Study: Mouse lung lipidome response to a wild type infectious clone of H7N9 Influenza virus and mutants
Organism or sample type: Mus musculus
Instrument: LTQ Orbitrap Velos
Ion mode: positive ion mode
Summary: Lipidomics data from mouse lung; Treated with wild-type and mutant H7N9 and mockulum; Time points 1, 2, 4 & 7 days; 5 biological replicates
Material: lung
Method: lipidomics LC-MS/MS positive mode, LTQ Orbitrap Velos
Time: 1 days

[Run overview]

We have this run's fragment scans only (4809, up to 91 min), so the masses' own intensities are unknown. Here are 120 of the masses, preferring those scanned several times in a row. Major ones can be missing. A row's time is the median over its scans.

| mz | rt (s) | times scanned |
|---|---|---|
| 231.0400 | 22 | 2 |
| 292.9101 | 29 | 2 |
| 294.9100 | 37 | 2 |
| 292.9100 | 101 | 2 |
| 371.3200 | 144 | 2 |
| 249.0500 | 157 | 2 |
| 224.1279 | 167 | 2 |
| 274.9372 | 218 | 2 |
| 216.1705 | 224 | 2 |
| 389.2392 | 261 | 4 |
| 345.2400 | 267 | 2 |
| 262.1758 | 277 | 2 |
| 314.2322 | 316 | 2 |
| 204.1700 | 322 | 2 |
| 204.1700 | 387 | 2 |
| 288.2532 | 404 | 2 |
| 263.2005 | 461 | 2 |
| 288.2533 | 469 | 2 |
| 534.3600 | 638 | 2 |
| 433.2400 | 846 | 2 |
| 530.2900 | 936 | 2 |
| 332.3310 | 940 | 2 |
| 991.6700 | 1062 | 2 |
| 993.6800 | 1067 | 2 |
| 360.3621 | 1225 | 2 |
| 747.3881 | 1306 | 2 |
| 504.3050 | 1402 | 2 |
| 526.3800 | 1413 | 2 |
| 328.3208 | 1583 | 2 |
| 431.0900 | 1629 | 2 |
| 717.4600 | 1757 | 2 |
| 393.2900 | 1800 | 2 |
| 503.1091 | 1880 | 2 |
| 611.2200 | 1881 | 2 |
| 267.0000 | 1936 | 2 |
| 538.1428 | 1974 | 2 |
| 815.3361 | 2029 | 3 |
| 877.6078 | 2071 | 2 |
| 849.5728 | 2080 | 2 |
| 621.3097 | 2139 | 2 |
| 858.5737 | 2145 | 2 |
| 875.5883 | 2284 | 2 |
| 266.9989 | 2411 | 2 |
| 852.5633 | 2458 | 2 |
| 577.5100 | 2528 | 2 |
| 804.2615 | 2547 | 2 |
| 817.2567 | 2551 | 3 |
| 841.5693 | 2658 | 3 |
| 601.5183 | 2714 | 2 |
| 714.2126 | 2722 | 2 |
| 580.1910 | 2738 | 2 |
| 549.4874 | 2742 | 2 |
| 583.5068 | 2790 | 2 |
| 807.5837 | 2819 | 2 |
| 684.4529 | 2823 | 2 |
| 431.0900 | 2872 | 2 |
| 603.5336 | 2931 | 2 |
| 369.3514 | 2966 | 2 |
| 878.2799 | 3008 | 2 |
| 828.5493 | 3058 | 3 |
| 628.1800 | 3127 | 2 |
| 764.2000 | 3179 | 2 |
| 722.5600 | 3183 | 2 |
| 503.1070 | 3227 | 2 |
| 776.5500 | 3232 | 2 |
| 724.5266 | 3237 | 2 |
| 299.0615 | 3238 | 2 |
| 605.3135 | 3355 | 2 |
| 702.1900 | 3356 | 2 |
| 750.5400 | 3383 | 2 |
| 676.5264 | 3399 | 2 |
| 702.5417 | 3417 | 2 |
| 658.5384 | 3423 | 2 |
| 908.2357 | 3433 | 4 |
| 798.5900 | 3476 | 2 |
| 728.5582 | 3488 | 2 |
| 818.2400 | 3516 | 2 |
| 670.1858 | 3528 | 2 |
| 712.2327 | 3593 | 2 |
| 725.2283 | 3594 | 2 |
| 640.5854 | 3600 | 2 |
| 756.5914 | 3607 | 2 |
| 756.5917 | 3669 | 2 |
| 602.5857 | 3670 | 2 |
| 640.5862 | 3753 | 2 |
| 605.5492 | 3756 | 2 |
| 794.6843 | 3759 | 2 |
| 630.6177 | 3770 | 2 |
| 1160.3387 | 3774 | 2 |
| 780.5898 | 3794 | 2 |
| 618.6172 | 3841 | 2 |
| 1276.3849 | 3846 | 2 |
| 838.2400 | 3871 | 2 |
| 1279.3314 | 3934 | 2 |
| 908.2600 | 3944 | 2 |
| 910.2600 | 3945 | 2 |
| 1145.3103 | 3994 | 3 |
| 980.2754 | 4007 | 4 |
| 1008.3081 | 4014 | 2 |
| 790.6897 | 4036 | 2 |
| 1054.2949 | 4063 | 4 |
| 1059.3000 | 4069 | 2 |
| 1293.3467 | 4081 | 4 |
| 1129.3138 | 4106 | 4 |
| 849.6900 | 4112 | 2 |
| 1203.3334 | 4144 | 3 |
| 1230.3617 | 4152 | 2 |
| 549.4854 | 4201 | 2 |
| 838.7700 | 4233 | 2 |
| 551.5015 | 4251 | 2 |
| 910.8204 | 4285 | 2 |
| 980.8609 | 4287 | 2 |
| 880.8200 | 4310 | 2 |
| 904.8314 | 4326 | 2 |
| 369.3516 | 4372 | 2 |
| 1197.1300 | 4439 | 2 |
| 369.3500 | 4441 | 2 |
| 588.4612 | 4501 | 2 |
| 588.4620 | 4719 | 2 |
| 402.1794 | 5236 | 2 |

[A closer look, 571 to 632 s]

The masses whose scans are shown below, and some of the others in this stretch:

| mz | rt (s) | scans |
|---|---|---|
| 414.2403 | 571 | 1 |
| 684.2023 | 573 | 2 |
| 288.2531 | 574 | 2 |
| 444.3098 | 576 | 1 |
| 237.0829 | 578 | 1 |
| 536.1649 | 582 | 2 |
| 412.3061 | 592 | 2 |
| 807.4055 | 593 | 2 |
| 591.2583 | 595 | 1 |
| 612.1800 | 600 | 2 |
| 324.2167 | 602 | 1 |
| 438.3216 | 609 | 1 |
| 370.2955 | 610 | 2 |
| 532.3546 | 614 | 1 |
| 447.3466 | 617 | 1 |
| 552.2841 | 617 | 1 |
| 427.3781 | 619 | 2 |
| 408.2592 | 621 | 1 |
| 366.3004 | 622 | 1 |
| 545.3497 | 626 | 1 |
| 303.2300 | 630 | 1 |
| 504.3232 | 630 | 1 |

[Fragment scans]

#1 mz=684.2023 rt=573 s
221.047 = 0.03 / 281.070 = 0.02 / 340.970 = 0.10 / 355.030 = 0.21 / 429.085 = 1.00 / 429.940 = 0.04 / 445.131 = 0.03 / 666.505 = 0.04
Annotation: Reads as siloxane background ion. This scan alone may not settle the call. Confidence 0.93.

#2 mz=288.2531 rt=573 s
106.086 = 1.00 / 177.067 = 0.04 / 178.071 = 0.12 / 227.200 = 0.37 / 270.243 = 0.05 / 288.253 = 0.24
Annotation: [M+H]+ of C16H33NO3; probably Lauryl diethanolamide, CCCCCCCCCCCC(=O)N(CCO)CCO or a near isomer. Confidence 0.83. Class: Fatty Acyls.
Structure candidates for C16H33NO3 [M+H]+, most likely first: Lauryl diethanolamide, CCCCCCCCCCCC(=O)N(CCO)CCO: 0.43; something else: 0.57
Peaks: 288.253 = C16H34NO3+ (precursor); 270.243 = C16H32NO2+ loss of H2O; 227.200 = C14H27O2+ loss of C2H7NO; 106.086 = C4H12NO2+

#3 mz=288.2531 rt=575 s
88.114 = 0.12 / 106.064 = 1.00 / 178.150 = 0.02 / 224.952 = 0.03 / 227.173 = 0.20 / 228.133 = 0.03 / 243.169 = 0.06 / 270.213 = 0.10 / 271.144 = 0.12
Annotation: Ion formula C16H34NO3+; adduct and structure open. This scan alone may not settle the call.

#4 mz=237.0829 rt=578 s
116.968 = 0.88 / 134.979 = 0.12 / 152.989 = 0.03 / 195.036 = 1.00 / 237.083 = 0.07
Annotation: Reads as inorganic or metal-containing ion. Confidence 0.93.

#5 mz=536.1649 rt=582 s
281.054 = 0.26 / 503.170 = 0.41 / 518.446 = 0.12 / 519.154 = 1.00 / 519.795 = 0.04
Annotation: Reads as siloxane background ion. This scan alone may not settle the call. Confidence 0.93.

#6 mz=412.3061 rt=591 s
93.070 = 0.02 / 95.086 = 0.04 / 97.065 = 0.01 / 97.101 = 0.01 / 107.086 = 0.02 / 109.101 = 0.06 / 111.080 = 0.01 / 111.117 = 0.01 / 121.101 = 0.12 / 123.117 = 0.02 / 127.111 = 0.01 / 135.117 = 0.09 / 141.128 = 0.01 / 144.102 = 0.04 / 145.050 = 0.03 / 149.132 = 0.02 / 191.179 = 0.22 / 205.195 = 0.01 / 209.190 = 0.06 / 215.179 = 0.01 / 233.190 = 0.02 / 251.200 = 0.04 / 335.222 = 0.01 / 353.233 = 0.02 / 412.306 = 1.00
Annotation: Tentatively the lipid CAR 16:2;O (C23H41NO5, [M+H]+). Confidence 0.53.
Peaks: 412.306 = C23H42NO5+ (precursor); 353.233 = C20H33O5+ loss of C3H9N; 335.222 = C20H31O4+; 251.200 = C16H27O2+; 233.190 = C16H25O+; 215.179 = C16H23+; 209.190 = C14H25O+; 191.179 = C14H23+; 149.132 = C11H17+; 145.050 = C6H9O4+; 144.102 = C7H14NO2+; 135.117 = C10H15+; 123.117 = C9H15+; 121.101 = C9H13+; 111.080 = C7H11O+; 109.101 = C8H13+; 107.086 = C8H11+; 95.086 = C7H11+; 93.070 = C7H9+

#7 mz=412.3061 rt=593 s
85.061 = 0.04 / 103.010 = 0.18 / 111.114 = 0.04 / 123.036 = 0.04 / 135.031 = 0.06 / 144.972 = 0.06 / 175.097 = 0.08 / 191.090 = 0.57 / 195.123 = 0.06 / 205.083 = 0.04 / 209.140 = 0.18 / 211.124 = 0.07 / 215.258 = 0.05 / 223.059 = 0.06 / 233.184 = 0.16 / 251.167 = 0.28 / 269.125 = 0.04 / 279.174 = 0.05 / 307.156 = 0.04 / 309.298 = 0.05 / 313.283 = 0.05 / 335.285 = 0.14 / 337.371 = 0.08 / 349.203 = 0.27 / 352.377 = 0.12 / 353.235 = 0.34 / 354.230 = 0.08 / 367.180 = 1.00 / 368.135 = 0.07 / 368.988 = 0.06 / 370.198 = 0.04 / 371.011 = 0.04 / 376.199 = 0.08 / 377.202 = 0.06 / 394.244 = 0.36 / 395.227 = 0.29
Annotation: Ion formula C23H42NO5+; adduct and structure open. This scan alone may not settle the call.

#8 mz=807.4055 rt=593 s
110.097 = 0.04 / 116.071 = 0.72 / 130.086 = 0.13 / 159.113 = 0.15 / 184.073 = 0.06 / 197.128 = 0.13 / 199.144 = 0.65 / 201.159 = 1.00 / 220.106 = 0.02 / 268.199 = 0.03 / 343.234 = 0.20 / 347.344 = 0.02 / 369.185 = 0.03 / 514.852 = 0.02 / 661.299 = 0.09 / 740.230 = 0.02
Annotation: By mass alone: 159.113 C7H15N2O2+, 130.086 C6H12NO2+, 116.071 C5H10NO2+.

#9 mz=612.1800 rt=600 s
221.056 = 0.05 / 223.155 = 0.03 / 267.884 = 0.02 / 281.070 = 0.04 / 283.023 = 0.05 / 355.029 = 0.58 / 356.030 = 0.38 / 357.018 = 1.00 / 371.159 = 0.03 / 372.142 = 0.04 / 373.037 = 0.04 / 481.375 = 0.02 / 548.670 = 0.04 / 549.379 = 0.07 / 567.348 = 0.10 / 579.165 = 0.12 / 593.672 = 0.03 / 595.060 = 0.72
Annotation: Reads as siloxane background ion. This scan alone may not settle the call. Confidence 0.93.

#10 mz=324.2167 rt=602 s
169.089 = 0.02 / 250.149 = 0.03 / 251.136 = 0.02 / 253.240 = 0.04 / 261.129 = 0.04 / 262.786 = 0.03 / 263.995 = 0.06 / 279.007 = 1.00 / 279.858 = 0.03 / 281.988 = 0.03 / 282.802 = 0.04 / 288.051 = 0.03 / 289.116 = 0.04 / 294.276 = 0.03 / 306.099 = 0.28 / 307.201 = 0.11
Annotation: Tentative composition C18H30NO4+. Much of the strong signal is not assigned to this ion.

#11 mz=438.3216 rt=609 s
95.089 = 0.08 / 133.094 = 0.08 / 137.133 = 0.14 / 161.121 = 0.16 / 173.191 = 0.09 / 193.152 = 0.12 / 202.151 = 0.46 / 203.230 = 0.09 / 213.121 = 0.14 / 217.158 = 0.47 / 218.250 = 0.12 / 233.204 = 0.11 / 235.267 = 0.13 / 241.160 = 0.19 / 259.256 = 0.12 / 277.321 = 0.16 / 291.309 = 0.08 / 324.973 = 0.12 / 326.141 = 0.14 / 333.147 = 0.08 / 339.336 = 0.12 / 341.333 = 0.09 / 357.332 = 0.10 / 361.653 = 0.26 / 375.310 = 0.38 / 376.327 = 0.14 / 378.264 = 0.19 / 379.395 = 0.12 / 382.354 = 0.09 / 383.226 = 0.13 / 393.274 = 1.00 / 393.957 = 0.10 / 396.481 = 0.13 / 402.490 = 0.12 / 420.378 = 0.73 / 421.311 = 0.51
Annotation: Tentative composition C25H44NO5+. This scan alone may not settle the call.

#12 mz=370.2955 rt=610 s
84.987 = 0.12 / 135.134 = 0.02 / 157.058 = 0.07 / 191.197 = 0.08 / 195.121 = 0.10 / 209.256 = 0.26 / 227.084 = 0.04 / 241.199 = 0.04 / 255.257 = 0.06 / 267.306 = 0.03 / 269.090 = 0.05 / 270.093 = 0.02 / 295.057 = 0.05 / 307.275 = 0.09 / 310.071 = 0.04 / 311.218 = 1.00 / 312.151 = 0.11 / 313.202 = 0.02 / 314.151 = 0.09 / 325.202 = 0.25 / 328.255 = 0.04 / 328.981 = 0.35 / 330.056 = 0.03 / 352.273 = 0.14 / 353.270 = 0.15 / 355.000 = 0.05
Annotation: Tentative composition C21H40NO4+. This scan alone may not settle the call. Much of the strong signal is not assigned to this ion.

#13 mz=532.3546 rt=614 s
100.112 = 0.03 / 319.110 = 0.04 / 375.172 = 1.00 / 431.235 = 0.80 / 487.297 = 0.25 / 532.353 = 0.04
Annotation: Formula candidates: C31H51NO4P+, score 0.27. Precursor loses C2H7N to 487.297.

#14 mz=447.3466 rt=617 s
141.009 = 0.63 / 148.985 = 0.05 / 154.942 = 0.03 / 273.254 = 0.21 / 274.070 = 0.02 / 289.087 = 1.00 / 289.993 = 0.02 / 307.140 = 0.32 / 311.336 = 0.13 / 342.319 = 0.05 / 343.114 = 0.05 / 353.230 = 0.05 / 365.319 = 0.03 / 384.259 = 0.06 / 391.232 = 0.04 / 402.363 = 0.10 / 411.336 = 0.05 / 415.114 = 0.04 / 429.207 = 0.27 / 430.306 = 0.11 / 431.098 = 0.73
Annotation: Tentative composition C28H47O4+. Much of the strong signal is not assigned to this ion.

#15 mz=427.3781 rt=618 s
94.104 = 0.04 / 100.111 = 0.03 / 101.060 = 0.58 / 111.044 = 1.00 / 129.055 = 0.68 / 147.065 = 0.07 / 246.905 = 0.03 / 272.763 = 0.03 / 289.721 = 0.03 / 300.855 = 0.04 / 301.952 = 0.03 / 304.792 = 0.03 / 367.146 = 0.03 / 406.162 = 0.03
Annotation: Ion C26H51O4+, likely [M+H]+ of C26H50O4; structure open. Confidence 0.99. Class: Fatty Acyls.
Structure candidates for C26H50O4 [M+H]+, most likely first: bis(8-methylnonyl) hexanedioate, CC(C)CCCCCCCOC(=O)CCCCC(=O)OCCCCCCCC(C)C: 0.21; didecyl hexanedioate, CCCCCCCCCCOC(=O)CCCCC(=O)OCCCCCCCCCC: 0.08; bis(5-methyl-2-propan-2-ylhexyl) hexanedioate, CC(C)CCC(COC(=O)CCCCC(=O)OCC(CCC(C)C)C(C)C)C(C)C: 0.03; something else: 0.68
Peaks: 147.065 = C6H11O4+; 129.055 = C6H9O3+; 111.044 = C6H7O2+; 101.060 = C5H9O2+

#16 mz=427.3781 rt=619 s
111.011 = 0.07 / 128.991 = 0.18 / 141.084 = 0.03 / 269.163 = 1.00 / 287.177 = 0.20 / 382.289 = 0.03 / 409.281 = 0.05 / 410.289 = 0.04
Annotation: Ion formula C26H51O4+; adduct and structure open. This scan alone may not settle the call. Much of the strong signal is not assigned to this ion.

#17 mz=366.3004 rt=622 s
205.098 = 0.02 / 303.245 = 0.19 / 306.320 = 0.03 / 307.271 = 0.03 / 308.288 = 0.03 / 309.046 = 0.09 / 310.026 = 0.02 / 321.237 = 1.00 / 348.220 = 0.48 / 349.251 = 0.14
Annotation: Tentative composition C22H40NO3+. Much of the strong signal is not assigned to this ion.

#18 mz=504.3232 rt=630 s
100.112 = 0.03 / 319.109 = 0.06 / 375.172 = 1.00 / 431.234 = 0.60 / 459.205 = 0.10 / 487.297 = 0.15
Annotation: Tentative composition C29H47NO4P+. Confidence 0.59.
Structure candidates for C29H43O4P [M+NH4]+, most likely first: CC(C)(C)c1cc2c(c(C(C)(C)C)c1)OP(=O)(O)Oc1c(cc(C(C)(C)C)cc1C(C)(C)C)C2: 0.39; something else: 0.61
Peaks: 487.297 = C29H44O4P+ loss of NH3; 431.234 = C25H36O4P+ loss of C4H11N; 375.172 = C21H28O4P+; 319.109 = C17H20O4P+

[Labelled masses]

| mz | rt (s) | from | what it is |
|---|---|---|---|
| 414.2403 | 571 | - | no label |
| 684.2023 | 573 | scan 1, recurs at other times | probably a siloxane background ion (perhaps background, or a peak's tail) |
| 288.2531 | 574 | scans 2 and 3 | likely Lauryl diethanolamide or an isomer, C16H33NO3 [M+H]+, usually a lab contaminant |
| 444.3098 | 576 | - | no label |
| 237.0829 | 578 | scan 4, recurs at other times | probably an inorganic or metal-containing ion (perhaps background, or a peak's tail) |
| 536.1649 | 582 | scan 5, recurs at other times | probably a siloxane background ion (perhaps background, or a peak's tail) |
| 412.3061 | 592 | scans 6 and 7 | tentatively CAR 16:2;O, C23H41NO5 [M+H]+ |
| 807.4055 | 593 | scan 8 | no label |
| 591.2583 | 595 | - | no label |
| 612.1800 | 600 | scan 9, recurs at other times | probably a siloxane background ion (perhaps background, or a peak's tail) |
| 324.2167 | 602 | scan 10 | tentatively C18H30NO4+ (the spectrum may be mixed) |
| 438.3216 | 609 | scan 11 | tentatively C25H44NO5+ |
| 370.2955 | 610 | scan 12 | tentatively C21H40NO4+ (the spectrum may be mixed) |
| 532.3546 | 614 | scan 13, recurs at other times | no label (perhaps background, or a peak's tail) |
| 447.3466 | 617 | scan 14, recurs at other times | tentatively C28H47O4+ (the spectrum may be mixed) (perhaps background, or a peak's tail) |
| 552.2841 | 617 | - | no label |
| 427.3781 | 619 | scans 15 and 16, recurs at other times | probably C26H50O4 [M+H]+ (perhaps background, or a peak's tail) |
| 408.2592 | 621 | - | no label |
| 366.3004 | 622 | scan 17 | tentatively C22H40NO3+ (the spectrum may be mixed) |
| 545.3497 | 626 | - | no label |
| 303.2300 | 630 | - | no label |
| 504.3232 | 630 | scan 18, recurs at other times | tentatively C29H47NO4P+ (perhaps background, or a peak's tail) |